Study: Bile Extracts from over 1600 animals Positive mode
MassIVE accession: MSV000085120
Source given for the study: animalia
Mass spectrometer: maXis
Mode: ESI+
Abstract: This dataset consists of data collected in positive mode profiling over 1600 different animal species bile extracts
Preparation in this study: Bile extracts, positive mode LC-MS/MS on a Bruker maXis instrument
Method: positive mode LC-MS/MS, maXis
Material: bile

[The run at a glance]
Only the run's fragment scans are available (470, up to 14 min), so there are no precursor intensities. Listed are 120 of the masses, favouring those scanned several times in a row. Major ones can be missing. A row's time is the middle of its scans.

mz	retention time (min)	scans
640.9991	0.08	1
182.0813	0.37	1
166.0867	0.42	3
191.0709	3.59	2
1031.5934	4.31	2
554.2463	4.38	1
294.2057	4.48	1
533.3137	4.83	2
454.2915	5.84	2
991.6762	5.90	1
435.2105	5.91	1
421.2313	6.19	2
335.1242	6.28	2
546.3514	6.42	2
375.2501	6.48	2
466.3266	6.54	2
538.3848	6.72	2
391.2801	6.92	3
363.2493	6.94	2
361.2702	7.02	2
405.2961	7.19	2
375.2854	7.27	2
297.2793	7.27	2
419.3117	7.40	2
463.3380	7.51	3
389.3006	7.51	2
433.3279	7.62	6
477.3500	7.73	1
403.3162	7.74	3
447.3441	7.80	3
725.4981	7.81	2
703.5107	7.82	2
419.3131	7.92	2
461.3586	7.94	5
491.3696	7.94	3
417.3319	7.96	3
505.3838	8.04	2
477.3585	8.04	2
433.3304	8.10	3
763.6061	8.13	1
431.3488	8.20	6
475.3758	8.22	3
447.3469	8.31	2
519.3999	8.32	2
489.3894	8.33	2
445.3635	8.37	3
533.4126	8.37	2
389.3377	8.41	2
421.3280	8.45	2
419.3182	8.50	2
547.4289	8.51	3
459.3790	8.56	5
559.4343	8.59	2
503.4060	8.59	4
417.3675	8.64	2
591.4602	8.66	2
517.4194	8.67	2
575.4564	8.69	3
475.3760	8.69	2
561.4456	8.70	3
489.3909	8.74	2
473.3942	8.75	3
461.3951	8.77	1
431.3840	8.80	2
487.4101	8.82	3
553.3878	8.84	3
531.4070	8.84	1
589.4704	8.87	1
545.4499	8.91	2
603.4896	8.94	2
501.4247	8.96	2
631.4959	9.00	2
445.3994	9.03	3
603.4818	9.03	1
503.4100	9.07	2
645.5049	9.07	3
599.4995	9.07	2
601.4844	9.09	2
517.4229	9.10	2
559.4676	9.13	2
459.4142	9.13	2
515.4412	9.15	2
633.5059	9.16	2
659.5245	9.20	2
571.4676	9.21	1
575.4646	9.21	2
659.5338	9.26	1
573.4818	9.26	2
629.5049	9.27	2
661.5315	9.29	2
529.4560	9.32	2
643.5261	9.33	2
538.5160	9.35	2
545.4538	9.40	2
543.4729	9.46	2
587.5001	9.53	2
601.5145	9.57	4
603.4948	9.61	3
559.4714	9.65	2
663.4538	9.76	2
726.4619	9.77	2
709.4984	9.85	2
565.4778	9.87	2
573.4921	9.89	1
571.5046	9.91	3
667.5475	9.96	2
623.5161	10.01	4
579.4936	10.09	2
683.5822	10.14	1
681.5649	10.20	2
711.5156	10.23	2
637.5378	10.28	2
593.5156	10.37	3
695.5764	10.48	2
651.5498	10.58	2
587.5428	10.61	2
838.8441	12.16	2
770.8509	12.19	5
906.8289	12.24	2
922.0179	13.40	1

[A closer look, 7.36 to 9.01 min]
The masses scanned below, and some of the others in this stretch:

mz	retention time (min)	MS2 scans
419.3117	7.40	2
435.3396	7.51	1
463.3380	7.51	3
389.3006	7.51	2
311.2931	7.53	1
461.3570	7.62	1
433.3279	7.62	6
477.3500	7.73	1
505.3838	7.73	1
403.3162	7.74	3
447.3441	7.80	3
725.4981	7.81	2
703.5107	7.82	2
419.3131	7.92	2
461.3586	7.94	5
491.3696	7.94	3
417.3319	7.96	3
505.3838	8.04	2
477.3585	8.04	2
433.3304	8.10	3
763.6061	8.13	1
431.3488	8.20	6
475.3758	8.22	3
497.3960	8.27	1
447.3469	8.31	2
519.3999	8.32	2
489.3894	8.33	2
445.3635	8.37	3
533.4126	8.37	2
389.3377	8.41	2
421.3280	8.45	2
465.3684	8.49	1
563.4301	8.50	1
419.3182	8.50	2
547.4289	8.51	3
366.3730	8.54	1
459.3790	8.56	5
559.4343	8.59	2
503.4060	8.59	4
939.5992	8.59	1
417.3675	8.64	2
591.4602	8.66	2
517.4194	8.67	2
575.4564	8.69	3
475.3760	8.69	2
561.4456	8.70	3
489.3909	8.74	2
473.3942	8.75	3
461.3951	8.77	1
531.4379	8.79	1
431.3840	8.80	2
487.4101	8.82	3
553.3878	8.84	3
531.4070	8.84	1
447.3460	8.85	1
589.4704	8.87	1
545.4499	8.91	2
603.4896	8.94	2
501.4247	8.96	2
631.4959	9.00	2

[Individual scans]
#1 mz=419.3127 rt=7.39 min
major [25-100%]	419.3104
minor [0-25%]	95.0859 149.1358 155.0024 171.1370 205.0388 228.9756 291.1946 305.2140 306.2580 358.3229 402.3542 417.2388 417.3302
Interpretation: Fragments with one fitting formula: 95.0859 C7H11+.

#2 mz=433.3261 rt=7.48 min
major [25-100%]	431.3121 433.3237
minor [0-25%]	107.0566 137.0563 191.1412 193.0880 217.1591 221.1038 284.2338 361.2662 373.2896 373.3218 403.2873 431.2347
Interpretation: Formula candidates: C22H45N2O6+, score 0.16.

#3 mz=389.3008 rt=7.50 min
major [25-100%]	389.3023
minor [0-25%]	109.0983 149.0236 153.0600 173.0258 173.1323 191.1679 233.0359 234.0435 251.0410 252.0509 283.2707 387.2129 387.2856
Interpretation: Tentative composition C25H41O3+. This scan alone may not settle the call.

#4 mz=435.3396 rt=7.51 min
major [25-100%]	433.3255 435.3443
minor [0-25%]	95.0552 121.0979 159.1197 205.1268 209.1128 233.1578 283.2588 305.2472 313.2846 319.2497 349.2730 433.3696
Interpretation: Not annotated.

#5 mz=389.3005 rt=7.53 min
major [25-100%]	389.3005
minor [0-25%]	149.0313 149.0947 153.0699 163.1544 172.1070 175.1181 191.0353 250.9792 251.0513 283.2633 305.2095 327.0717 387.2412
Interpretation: Fragments with one fitting formula: 163.1544 C6H19N4O+.

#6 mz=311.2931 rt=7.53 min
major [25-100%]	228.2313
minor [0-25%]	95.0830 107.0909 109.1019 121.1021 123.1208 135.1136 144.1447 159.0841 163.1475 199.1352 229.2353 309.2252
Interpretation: Tentative composition C20H39O2+. Some main peaks are unassigned, so the spectrum may be mixed.

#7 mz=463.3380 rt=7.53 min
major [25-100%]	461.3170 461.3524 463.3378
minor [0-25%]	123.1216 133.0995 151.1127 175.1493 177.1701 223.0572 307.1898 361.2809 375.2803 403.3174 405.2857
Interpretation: Losses from the precursor: C2H4O2 to 403.3174. Fragments with one fitting formula: 151.1127 C10H15O+.

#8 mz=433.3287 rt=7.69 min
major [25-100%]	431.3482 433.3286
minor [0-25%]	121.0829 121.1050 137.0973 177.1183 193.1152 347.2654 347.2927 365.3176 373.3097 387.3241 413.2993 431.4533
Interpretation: Losses from the precursor: C2H4O2 to 373.3097. Fragments with one fitting formula: 137.0973 C9H13O+.

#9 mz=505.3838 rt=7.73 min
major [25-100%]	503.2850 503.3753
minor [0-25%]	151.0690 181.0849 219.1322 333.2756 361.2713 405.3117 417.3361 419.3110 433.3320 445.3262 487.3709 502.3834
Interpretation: Losses from the precursor: H2O to 487.3709.

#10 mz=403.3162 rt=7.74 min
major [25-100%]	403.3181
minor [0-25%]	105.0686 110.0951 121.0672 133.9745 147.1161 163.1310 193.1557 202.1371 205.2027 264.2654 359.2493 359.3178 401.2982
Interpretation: Tentative composition C24H44NaO3+. This ion alone may not settle the call.

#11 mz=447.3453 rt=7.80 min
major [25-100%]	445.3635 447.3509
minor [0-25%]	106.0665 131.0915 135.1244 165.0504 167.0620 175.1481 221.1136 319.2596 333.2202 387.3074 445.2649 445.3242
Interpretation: No confident match or formula.

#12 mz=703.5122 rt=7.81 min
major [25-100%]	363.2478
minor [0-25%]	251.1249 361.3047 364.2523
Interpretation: Composition C40H72NaO8+; not identified further. Estimated probability 0.99.
Peak assignments:
  363.2478 C20H36NaO4+
  361.3047 C22H42NaO2+
  251.1249 C12H20NaO4+

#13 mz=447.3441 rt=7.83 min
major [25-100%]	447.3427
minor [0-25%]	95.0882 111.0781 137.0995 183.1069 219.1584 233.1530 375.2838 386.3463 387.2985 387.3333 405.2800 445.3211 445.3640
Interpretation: No annotation.

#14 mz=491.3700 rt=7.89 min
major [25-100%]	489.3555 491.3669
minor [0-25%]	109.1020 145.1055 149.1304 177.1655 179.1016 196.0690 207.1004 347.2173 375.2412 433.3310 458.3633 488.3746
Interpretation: Fragments with one fitting formula: 109.1020 C8H13+.

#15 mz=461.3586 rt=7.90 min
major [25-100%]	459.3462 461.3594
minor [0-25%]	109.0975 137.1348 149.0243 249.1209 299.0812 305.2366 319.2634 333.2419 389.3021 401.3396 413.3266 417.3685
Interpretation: Losses from the precursor: CO2 to 417.3685, C2H4O2 to 401.3396.

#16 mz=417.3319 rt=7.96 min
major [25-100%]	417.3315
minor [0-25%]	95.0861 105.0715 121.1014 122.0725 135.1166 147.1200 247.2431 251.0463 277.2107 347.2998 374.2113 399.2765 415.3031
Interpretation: Tentative composition C27H45O3+. This scan alone may not settle the call.

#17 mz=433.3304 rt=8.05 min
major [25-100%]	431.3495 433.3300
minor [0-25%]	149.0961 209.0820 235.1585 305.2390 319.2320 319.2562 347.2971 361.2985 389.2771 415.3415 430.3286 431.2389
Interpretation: Tentative composition C27H45O4+. This ion alone may not settle the call.

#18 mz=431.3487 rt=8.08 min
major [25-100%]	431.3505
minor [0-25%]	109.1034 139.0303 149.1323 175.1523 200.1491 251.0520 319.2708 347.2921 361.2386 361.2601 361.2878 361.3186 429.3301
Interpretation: Fragments with one fitting formula: 149.1323 C11H17+.

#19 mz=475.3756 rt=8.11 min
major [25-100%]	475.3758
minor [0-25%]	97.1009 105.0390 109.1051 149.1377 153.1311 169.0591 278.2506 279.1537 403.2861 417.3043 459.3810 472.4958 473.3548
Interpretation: Fragments with one fitting formula: 97.1009 C7H13+.

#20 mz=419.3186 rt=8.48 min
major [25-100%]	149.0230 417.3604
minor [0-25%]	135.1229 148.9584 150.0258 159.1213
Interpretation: Tentative composition C26H43O4+. This scan alone may not settle the call. Estimated probability 0.58.
Peak assignments:
  149.0230 C8H5O3+
Chance of each structure for C26H42O4 [M+H]+:
  Diisononyl phthalate, CC(C)CCCCCCOC(=O)c1ccccc1C(=O)OCCCCCCC(C)C: 0.09
  Octyl decyl phthalate, CCCCCCCCCCOC(=O)c1ccccc1C(=O)OCCCCCCCC: 0.03
  not listed: 0.88

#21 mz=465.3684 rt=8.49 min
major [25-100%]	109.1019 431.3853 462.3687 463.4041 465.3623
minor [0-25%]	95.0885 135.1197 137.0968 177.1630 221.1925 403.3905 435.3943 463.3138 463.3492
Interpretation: Fragments with one fitting formula: 137.0968 C9H13O+, 109.1019 C8H13+.

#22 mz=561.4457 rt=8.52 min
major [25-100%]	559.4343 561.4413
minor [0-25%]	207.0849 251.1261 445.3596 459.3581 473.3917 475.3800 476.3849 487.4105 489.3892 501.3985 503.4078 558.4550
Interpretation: Formula candidates: C30H61N2O7+, score 0.09.

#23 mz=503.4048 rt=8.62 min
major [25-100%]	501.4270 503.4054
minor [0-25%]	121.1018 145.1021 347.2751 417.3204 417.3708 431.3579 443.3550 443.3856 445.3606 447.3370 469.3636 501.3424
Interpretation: Fragments with one fitting formula: 145.1021 C11H13+, 121.1018 C9H13+.

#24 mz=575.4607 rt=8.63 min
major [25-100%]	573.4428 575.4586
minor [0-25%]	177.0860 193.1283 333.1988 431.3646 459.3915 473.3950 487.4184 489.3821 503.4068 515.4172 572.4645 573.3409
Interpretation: Tentative composition C34H64NaO5+. This ion alone may not settle the call.

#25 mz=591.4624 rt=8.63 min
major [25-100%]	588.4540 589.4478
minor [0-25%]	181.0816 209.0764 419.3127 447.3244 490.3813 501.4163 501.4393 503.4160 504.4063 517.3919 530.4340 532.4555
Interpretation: Tentative composition C36H63O6+. This scan alone may not settle the call.

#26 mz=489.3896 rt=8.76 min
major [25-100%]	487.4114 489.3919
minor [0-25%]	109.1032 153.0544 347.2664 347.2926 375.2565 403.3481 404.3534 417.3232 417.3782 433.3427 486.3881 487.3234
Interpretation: Tentative composition C29H54NaO4+. This ion alone may not settle the call.

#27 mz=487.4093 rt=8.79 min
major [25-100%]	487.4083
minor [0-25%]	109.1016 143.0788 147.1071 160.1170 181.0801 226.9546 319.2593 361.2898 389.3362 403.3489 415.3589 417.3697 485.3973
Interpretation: Fragments with one fitting formula: 109.1016 C8H13+. Formula candidates: C27H55N2O5+, score 0.29.

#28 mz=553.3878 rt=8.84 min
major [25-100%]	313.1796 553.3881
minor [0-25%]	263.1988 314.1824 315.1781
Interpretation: C30H58NaO5S+; most likely C30H58O5S as [M+Na]+. No structure assigned. Estimated probability 0.71.
Peak assignments:
  553.3881 precursor
  313.1796 C15H30NaO3S+
Chance of each structure for C30H58O5S [M+Na]+:
  Didodecyl 3,3'-sulphinylbispropionate, CCCCCCCCCCCCOC(=O)CC[S+]([O-])CCC(=O)OCCCCCCCCCCCC: 0.37
  not listed: 0.63

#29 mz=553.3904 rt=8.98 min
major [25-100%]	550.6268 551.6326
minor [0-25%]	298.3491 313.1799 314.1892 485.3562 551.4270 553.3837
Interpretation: Tentative composition C30H58NaO5S+. Some main peaks are unassigned, so the spectrum may be mixed.

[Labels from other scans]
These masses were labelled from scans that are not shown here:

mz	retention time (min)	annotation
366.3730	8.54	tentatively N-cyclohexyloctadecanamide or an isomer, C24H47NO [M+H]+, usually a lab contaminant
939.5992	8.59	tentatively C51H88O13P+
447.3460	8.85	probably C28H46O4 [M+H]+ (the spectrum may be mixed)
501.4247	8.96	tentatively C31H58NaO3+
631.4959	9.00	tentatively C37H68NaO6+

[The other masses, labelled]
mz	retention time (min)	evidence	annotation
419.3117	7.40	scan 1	no label
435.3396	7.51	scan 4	no label
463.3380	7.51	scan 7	no label
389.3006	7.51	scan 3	tentatively C25H41O3+
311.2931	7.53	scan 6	tentatively C20H39O2+ (the spectrum may be mixed)
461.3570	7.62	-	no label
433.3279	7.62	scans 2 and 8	no label
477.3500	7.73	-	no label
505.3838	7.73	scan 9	no label
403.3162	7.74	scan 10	tentatively C24H44NaO3+
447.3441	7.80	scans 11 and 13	no label
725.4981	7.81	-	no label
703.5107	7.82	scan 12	C40H72NaO8+
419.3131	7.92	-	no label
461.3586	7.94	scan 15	no label
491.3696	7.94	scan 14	no label
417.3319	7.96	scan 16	tentatively C27H45O3+
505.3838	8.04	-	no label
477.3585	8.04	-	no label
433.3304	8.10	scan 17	tentatively C27H45O4+
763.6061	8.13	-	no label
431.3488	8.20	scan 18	no label
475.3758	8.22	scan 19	no label
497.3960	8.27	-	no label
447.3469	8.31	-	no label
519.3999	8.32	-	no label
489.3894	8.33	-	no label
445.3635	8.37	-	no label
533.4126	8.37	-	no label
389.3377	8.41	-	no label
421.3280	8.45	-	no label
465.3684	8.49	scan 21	no label
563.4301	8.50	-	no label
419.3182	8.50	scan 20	tentatively C26H43O4+
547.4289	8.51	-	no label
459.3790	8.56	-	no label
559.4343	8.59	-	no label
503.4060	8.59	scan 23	no label
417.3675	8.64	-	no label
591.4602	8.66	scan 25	tentatively C36H63O6+
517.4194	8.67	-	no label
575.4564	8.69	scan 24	tentatively C34H64NaO5+
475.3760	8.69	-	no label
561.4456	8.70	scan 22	no label
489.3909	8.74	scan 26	tentatively C29H54NaO4+
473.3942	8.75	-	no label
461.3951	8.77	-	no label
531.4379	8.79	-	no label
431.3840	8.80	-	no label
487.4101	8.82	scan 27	no label
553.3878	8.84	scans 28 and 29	probably C30H58O5S [M+Na]+
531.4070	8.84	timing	probably [M+H]+ of the molecule that gives 553.3878 (C30H58O5S)
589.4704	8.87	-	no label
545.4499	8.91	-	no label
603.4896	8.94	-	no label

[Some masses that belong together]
- At 8.84 min, 2 masses probably come from one molecule, C30H58O5S: 553.3878 [M+Na]+ and 531.4070 [M+H]+.